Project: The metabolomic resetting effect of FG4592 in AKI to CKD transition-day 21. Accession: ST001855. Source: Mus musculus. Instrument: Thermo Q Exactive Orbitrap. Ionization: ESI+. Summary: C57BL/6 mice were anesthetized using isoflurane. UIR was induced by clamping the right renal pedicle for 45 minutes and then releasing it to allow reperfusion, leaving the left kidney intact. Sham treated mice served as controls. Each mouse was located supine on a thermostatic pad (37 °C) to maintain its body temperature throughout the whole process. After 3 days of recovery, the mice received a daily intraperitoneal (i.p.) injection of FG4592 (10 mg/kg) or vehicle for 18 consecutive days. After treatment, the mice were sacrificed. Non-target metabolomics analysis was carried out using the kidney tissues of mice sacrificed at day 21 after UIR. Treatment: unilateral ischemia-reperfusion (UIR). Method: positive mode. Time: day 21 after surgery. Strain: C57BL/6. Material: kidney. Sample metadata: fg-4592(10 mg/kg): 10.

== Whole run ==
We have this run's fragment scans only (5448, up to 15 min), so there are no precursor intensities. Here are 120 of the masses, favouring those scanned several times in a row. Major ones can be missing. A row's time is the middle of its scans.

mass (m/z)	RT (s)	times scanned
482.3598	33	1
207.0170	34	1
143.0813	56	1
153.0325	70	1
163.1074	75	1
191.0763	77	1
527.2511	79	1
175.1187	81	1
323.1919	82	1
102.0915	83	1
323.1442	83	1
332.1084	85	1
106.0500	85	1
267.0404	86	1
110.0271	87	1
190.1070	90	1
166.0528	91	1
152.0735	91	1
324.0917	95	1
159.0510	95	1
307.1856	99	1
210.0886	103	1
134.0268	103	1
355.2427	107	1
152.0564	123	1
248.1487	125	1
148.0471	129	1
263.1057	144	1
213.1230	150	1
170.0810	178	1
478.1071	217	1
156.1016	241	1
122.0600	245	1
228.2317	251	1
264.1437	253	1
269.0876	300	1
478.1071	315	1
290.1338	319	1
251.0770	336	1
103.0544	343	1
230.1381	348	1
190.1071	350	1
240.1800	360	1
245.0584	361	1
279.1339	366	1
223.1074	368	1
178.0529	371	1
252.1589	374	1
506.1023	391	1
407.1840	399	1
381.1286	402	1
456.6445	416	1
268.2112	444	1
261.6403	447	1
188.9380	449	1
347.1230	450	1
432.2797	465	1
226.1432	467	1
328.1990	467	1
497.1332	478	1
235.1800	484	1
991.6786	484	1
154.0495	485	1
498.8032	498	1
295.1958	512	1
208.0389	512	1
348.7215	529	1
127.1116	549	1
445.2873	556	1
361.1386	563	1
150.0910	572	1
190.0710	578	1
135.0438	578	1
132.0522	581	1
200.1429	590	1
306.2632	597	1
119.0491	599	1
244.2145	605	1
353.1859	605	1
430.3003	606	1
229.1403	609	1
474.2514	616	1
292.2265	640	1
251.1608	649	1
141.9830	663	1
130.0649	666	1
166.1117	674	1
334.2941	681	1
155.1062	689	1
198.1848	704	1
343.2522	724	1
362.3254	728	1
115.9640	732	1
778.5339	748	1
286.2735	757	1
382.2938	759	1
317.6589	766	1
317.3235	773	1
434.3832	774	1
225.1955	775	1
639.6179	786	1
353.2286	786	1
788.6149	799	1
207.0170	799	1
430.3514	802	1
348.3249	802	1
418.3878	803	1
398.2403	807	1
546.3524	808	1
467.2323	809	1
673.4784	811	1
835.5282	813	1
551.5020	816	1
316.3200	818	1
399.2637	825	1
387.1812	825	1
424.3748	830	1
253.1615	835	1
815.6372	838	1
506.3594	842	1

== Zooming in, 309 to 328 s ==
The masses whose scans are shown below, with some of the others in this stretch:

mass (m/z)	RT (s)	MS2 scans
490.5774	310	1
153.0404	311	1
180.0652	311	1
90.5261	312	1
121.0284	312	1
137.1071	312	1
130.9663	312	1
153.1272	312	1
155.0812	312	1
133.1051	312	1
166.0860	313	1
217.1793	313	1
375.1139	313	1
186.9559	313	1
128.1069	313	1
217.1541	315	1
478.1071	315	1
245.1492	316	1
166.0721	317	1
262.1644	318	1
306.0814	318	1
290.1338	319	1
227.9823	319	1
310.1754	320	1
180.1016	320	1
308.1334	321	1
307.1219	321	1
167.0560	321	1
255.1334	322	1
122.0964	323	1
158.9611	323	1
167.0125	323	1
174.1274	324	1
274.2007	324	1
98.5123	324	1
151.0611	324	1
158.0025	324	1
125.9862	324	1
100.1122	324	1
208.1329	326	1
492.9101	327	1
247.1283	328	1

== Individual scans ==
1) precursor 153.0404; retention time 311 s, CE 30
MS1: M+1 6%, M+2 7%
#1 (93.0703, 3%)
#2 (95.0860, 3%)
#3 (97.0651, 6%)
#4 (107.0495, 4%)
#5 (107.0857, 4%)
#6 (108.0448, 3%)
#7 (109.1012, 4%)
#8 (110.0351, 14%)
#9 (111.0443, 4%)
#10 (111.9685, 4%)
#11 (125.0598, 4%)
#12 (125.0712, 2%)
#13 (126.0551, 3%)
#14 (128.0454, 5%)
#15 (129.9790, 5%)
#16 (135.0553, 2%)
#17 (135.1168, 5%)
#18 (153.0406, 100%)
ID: Tentative composition C5H5N4O2+.

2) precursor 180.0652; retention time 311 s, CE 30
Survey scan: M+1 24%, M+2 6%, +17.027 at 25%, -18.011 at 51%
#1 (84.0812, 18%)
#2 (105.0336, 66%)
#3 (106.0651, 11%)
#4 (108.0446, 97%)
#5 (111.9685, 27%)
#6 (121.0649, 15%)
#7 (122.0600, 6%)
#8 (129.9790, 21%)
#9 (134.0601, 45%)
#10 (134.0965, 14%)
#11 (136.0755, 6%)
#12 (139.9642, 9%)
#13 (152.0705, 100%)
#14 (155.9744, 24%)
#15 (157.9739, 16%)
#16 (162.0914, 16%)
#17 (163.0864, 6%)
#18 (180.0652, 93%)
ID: C9H10NO3+; most likely C9H9NO3 as [M+H]+. No structure assigned.
Structure candidates for C9H9NO3 [M+H]+, most likely first:
- Hippuric acid, O=C(O)CNC(=O)c1ccccc1: 10%
- CC1C(=O)OCc2ccc(C=O)n21: 10%
- N-(3,4-dihydroxyphenyl)prop-2-enamide, C=CC(=O)Nc1ccc(O)c(O)c1: 4%
- not listed: 76%
Assigned peaks:
- m/z 180.0652 C9H10NO3+ (precursor)
- m/z 152.0705 C8H10NO2+ (loss of CO)
- m/z 136.0755 C8H10NO+ (loss of CO2)
- m/z 134.0601 C8H8NO+ (loss of CH2O2)
- m/z 122.0600 C7H8NO+ (loss of C2H2O2)
- m/z 121.0649 C8H9O+ (loss of CHNO2)
- m/z 108.0446 C6H6NO+ (loss of C3H4O2)
- m/z 106.0651 C7H8N+ (loss of C2H2O3)
- m/z 105.0336 C7H5O+ (loss of C2H5NO2)

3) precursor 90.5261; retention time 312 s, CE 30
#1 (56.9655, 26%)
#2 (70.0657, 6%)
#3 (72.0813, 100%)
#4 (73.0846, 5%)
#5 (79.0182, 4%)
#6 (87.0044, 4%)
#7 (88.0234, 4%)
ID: Unassigned. The spectrum may be mixed.

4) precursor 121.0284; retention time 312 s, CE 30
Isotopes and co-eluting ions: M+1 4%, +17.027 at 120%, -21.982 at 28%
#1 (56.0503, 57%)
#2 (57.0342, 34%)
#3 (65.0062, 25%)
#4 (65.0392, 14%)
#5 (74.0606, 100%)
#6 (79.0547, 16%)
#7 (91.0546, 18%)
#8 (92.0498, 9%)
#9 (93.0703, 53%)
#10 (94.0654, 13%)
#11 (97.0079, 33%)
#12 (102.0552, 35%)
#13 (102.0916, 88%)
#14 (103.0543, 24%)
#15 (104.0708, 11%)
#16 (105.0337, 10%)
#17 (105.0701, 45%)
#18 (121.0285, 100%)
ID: Tentative composition C7H5O2+. The call may need more than this one scan.

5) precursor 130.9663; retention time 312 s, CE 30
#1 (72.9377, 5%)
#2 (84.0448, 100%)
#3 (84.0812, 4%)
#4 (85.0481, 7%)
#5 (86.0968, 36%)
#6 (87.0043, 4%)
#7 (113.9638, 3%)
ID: Unknown. The spectrum may be mixed.

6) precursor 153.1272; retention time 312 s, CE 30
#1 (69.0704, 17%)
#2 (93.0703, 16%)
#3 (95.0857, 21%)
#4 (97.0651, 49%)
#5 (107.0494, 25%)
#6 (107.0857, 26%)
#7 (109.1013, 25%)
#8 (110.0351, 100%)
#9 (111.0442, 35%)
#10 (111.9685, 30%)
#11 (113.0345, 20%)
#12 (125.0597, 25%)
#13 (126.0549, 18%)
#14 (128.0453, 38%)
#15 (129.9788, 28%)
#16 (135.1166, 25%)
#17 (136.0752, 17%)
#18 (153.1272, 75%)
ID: Composition C10H17O+; not identified further. The spectrum may be mixed.

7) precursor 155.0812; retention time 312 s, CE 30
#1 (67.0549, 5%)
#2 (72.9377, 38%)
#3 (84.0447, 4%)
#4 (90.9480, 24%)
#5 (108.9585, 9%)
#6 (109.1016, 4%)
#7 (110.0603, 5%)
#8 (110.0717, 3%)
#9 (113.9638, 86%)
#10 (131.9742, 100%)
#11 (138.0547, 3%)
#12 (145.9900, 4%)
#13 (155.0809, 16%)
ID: Tentative composition C7H11N2O2+. Another ion of the same compound would help confirm this. Some main peaks are unassigned, so the spectrum may be mixed. The spectrum may be mixed.

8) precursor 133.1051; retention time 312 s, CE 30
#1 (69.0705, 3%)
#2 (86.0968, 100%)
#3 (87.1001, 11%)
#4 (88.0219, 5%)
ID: [M+H]+ of C6H13NO2; a weak lead is Leucine, CC(C)CC(N)C(=O)O or something close to it. Class: Carboxylic acids and derivatives. The selected precursor is its M+1 isotope peak. The spectrum may be mixed.

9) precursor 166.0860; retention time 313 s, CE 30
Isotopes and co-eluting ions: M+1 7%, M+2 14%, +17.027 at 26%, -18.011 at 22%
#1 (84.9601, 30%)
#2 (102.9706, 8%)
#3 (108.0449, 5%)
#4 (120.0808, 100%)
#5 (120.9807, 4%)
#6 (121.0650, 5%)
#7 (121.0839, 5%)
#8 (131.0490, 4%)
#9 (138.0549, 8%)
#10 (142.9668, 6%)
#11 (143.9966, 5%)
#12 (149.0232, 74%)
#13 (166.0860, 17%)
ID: [M+H]+ of C9H11NO2, probably Phenylalanine, NC(Cc1ccccc1)C(=O)O.

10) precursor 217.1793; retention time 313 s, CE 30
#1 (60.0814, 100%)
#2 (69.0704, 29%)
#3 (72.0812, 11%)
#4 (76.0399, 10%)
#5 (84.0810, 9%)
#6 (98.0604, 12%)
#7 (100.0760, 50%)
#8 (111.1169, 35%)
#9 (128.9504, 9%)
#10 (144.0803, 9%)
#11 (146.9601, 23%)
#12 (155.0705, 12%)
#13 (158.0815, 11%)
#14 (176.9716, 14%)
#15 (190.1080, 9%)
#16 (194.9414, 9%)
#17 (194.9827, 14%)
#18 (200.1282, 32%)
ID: Composition C12H25O3+; not identified further. Another ion of the same compound would help confirm this. The spectrum may be mixed.

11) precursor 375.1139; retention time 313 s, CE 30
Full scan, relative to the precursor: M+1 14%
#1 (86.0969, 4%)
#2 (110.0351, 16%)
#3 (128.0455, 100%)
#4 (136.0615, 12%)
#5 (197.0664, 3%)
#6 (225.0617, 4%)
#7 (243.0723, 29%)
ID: [M+H]+ of C13H18N4O9, probably Nc1c(C(=O)NC(CC(=O)O)C(=O)O)ncn1C1OC(CO)C(O)C1O. Class: Purine nucleosides.
Structure candidates for C13H18N4O9 [M+H]+, most likely first:
- Nc1c(C(=O)NC(CC(=O)O)C(=O)O)ncn1C1OC(CO)C(O)C1O: 73%
- not listed: 27%
Assigned peaks:
- m/z 243.0723 C8H11N4O5+ from *n1cnc(C(=O)NC(CC(=O)O)C(=O)O)c1N
- m/z 136.0615 C4H10NO4+
- m/z 128.0455 C4H6N3O2+
- m/z 110.0351 C4H4N3O+
- m/z 86.0969 C5H12N+

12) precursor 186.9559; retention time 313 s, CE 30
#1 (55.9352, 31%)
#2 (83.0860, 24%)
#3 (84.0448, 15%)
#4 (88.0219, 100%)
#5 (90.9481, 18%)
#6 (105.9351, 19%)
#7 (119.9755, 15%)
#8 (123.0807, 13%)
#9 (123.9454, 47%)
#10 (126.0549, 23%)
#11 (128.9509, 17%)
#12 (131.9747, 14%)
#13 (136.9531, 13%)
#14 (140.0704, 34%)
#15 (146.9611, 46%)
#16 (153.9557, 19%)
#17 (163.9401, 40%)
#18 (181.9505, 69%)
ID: Reads as iron adduct ion (FeC4H5NO4+). The spectrum may be mixed.

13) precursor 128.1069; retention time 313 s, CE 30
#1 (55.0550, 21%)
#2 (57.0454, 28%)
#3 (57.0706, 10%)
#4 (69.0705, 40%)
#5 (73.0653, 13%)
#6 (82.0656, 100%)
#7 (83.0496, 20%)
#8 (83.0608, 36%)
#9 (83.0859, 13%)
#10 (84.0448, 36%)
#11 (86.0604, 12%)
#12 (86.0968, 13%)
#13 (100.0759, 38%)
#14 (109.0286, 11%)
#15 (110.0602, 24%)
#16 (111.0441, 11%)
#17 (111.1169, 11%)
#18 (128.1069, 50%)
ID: C7H14NO+; most likely C7H13NO as [M+H]+. No structure assigned. The spectrum may be mixed.
Assigned peaks:
- m/z 128.1069 C7H14NO+ (precursor)
- m/z 100.0759 C5H10NO+ (loss of C2H4)
- m/z 86.0968 C5H12N+ (loss of C2H2O)
- m/z 86.0604 C4H8NO+ (loss of C3H6)
- m/z 84.0448 C4H6NO+ (loss of C3H8)
- m/z 83.0859 C6H11+ (loss of CH3NO)
- m/z 83.0496 C5H7O+ (loss of C2H7N)
- m/z 82.0656 C5H8N+ (loss of C2H6O)
- m/z 73.0653 C4H9O+ (loss of C3H5N)
- m/z 69.0705 C5H9+ (loss of C2H5NO)
- m/z 57.0706 C4H9+ (loss of C3H5NO)
- m/z 55.0550 C4H7+ (loss of C3H7NO)

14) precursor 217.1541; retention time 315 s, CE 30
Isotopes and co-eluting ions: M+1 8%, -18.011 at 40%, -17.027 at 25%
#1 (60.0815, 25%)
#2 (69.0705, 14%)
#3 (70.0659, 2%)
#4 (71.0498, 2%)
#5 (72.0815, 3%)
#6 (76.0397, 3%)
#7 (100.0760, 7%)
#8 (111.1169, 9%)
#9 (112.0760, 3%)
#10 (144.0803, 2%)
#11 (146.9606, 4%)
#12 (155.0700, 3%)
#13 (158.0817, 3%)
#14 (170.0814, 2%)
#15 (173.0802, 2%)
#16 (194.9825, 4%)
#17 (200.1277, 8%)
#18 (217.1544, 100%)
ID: Composition C10H21N2O3+; not identified further. This scan alone may not settle the call.
Assigned peaks:
- m/z 217.1544 C10H21N2O3+ (precursor)
- m/z 200.1277 C10H18NO3+ (loss of NH3)
- m/z 158.0817 C7H12NO3+ (loss of C3H9N)
- m/z 112.0760 C6H10NO+
- m/z 111.1169 C8H15+
- m/z 100.0760 C5H10NO+
- m/z 76.0397 C2H6NO2+
- m/z 72.0815 C4H10N+
- m/z 71.0498 C4H7O+
- m/z 70.0659 C4H8N+
- m/z 69.0705 C5H9+
- m/z 60.0815 C3H10N+

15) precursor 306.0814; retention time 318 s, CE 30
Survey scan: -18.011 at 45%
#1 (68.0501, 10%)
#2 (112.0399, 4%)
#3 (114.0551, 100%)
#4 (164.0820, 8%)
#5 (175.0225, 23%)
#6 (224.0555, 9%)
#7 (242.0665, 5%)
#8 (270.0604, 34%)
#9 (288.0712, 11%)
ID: Tentative composition C11H16NO9+. Class: Carboxylic acids and derivatives.
Assigned peaks:
- m/z 288.0712 C11H14NO8+ (loss of H2O)
- m/z 270.0604 C11H12NO7+ (loss of 2 H2O)
- m/z 242.0665 C10H12NO6+ (loss of CH2O2 + H2O)
- m/z 224.0555 C10H10NO5+
- m/z 114.0551 C5H8NO2+
- m/z 112.0399 C5H6NO2+
- m/z 68.0501 C4H6N+

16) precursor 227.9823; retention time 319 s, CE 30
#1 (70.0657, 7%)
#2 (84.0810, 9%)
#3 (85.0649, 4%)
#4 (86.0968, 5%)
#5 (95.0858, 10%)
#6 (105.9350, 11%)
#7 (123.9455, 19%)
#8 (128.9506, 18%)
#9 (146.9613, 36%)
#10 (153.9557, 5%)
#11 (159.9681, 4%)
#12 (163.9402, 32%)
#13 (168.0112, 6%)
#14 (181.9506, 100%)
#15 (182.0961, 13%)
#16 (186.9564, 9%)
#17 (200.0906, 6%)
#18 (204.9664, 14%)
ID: Reads as inorganic or metal-containing ion. The spectrum may be mixed.

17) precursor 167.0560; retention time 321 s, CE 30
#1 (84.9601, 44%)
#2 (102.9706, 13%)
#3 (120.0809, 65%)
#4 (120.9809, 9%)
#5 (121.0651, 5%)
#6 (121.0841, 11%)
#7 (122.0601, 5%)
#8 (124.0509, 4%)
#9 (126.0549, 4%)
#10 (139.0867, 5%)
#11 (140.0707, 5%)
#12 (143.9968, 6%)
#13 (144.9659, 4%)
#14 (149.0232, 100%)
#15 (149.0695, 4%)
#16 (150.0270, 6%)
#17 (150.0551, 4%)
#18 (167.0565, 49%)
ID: C6H7N4O2+; most likely C6H6N4O2 as [M+H]+. No structure assigned. The spectrum may be mixed.

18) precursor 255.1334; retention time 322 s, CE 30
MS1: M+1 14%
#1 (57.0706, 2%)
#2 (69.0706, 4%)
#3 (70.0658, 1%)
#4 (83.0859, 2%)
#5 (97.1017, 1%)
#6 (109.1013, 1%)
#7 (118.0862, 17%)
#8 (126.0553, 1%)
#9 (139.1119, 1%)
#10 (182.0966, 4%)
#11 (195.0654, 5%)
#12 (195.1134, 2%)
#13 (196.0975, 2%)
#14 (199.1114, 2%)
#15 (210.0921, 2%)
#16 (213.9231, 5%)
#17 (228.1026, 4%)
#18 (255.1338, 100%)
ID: Tentative composition C12H19N2O4+.
Assigned peaks:
- m/z 255.1338 C12H19N2O4+ (precursor)
- m/z 196.0975 C10H14NO3+ (loss of C2H5NO)
- m/z 195.1134 C10H15N2O2+ (loss of C2H4O2)
- m/z 195.0654 C10H11O4+ (loss of C2H8N2)
- m/z 139.1119 C9H15O+
- m/z 126.0553 C6H8NO2+
- m/z 118.0862 C5H12NO2+
- m/z 109.1013 C8H13+
- m/z 97.1017 C7H13+
- m/z 83.0859 C6H11+
- m/z 70.0658 C4H8N+
- m/z 69.0706 C5H9+
- m/z 57.0706 C4H9+

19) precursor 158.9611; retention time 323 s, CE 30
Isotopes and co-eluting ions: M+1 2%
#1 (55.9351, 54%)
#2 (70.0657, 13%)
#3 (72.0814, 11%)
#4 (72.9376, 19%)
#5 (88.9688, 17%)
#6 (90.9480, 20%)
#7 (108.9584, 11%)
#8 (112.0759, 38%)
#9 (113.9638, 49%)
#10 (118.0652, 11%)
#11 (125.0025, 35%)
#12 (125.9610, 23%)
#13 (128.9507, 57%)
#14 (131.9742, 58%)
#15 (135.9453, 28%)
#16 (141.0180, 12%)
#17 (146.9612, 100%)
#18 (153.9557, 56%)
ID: Reads as inorganic or metal-containing ion.

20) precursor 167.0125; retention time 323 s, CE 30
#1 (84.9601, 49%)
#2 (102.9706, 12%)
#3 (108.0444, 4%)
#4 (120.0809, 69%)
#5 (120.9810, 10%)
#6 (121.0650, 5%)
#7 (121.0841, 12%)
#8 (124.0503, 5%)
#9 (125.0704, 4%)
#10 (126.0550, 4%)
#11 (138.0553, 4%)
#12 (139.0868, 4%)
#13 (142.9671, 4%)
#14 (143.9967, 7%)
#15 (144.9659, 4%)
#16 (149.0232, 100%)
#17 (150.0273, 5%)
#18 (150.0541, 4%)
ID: Not annotated. The spectrum may be mixed.

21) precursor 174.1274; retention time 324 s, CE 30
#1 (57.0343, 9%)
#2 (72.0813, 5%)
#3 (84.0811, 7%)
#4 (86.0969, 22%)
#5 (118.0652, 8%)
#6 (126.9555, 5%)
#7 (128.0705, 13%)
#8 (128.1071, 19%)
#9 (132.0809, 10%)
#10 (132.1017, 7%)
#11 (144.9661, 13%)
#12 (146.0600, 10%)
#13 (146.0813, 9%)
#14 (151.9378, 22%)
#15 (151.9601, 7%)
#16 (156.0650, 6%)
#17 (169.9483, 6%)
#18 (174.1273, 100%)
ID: Tentative composition C12H16N+. The spectrum may be mixed.

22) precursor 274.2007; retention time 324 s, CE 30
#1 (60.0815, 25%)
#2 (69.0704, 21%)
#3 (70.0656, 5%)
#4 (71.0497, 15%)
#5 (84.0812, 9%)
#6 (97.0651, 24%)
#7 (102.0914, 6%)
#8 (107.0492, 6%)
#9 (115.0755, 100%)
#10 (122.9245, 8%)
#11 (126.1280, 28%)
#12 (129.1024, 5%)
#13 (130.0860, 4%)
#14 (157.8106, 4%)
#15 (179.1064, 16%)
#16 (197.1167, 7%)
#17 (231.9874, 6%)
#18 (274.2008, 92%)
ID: Composition C14H28NO4+; not identified further.
Assigned peaks:
- m/z 274.2008 C14H28NO4+ (precursor)
- m/z 197.1167 C11H17O3+
- m/z 179.1064 C11H15O2+
- m/z 126.1280 C8H16N+
- m/z 115.0755 C6H11O2+
- m/z 107.0492 C7H7O+
- m/z 102.0914 C5H12NO+
- m/z 97.0651 C6H9O+
- m/z 84.0812 C5H10N+
- m/z 71.0497 C4H7O+
- m/z 70.0656 C4H8N+
- m/z 69.0704 C5H9+
- m/z 60.0815 C3H10N+

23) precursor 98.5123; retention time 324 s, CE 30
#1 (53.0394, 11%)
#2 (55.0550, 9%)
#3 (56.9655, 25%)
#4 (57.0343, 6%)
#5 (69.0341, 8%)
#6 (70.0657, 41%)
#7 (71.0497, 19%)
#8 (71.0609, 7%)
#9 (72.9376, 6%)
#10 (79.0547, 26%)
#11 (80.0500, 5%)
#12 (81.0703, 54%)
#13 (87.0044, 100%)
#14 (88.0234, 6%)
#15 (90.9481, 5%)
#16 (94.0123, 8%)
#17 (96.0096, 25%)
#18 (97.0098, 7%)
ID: Unknown. The spectrum may be mixed.

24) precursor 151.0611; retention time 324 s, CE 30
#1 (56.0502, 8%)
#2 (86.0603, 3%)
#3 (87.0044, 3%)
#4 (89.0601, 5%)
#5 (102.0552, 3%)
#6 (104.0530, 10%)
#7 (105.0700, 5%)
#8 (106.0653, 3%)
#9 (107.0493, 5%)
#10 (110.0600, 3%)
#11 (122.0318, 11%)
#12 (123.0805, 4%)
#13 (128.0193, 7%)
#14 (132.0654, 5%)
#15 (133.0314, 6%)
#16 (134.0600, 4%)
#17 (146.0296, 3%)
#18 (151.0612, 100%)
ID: Tentative composition C5H12NO2S+. The selected precursor is its M+1 isotope peak. The spectrum may be mixed.

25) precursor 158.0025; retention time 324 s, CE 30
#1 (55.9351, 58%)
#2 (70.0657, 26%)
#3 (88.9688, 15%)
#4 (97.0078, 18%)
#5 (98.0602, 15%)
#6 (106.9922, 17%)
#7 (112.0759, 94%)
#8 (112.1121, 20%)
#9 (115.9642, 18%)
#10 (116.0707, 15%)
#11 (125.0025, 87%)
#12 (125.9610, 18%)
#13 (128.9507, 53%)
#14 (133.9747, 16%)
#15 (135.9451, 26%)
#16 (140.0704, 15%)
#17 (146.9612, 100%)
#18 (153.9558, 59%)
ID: Reads as iron adduct ion (FeC5H10O2+). The spectrum may be mixed.

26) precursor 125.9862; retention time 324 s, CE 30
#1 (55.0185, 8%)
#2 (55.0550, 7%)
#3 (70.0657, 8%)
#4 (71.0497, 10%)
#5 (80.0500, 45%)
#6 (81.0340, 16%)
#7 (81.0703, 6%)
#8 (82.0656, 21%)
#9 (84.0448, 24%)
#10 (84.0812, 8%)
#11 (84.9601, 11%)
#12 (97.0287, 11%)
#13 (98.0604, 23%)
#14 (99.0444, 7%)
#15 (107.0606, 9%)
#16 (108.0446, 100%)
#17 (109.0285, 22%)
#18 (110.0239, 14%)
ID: Unassigned. The spectrum may be mixed.

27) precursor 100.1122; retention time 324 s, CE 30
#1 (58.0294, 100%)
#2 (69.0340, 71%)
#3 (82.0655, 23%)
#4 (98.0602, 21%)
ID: Tentative composition C6H14N+. The spectrum may be mixed.

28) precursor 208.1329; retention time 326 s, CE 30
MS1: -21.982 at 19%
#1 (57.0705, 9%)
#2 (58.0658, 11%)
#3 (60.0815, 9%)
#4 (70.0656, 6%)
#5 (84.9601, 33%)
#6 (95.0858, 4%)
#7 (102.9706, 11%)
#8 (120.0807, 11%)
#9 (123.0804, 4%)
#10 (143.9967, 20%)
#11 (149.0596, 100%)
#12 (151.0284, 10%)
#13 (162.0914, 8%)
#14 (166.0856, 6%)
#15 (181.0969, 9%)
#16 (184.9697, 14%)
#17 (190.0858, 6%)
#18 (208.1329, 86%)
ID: Composition C12H18NO2+; not identified further.
Assigned peaks:
- m/z 208.1329 C12H18NO2+ (precursor)
- m/z 166.0856 C9H12NO2+ (loss of C3H6)
- m/z 162.0914 C10H12NO+ (loss of C2H6O)
- m/z 149.0596 C9H9O2+ (loss of C3H9N)
- m/z 120.0807 C8H10N+ (loss of C4H8O2)
- m/z 70.0656 C4H8N+
- m/z 60.0815 C3H10N+
- m/z 58.0658 C3H8N+
- m/z 57.0705 C4H9+

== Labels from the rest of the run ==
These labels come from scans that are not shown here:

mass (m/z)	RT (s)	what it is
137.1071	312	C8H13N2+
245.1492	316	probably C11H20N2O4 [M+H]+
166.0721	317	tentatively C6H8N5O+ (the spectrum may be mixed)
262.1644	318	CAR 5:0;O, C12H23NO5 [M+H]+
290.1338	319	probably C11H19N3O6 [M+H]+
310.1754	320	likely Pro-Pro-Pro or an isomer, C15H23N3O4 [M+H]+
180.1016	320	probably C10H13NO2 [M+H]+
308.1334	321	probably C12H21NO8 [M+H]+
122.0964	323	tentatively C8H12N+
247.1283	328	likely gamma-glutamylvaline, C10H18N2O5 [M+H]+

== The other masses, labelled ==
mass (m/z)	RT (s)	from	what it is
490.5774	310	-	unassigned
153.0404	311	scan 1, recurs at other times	tentatively C5H5N4O2+ (perhaps background, or a peak's tail)
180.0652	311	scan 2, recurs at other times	probably C9H9NO3 [M+H]+ (perhaps background, or a peak's tail)
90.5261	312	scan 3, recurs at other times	unassigned (perhaps background, or a peak's tail)
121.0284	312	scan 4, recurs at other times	tentatively C7H5O2+ (perhaps background, or a peak's tail)
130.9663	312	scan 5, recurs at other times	unassigned (perhaps background, or a peak's tail)
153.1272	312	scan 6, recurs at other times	probably C10H17O+ (the spectrum may be mixed) (perhaps background, or a peak's tail)
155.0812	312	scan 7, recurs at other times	tentatively C7H11N2O2+ (the spectrum may be mixed) (perhaps background, or a peak's tail)
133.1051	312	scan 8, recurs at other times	perhaps an isotope peak of C6H14NO2+ (perhaps background, or a peak's tail)
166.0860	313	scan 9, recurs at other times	likely Phenylalanine, C9H11NO2 [M+H]+ (perhaps background, or a peak's tail)
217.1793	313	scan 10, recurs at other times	probably C12H25O3+ (the spectrum may be mixed) (perhaps background, or a peak's tail)
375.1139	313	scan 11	likely Nc1c(C(=O)NC(CC(=O)O)C(=O)O)ncn1C1OC(CO)C(O)C1O, C13H18N4O9 [M+H]+
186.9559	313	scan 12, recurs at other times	probably an iron adduct ion (perhaps background, or a peak's tail)
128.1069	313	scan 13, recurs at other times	probably C7H13NO [M+H]+ (the spectrum may be mixed) (perhaps background, or a peak's tail)
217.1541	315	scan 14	probably C10H21N2O3+
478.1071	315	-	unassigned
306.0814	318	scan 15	tentatively C11H16NO9+
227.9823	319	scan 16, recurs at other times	probably an inorganic or metal-containing ion (perhaps background, or a peak's tail)
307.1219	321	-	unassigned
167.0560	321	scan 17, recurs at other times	probably C6H6N4O2 [M+H]+ (the spectrum may be mixed) (perhaps background, or a peak's tail)
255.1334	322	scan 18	tentatively C12H19N2O4+
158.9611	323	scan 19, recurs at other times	probably an inorganic or metal-containing ion (perhaps background, or a peak's tail)
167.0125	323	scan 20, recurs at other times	unassigned (perhaps background, or a peak's tail)
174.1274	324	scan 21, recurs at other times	tentatively C12H16N+ (the spectrum may be mixed) (perhaps background, or a peak's tail)
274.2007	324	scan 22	C14H28NO4+
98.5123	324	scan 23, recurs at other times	unassigned (perhaps background, or a peak's tail)
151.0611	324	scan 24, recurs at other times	perhaps an isotope peak of C5H12NO2S+ (perhaps background, or a peak's tail)
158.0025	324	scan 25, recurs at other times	probably an iron adduct ion (perhaps background, or a peak's tail)
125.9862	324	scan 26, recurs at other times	unassigned (perhaps background, or a peak's tail)
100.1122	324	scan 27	tentatively C6H14N+ (the spectrum may be mixed)
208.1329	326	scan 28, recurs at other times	C12H18NO2+ (perhaps background, or a peak's tail)
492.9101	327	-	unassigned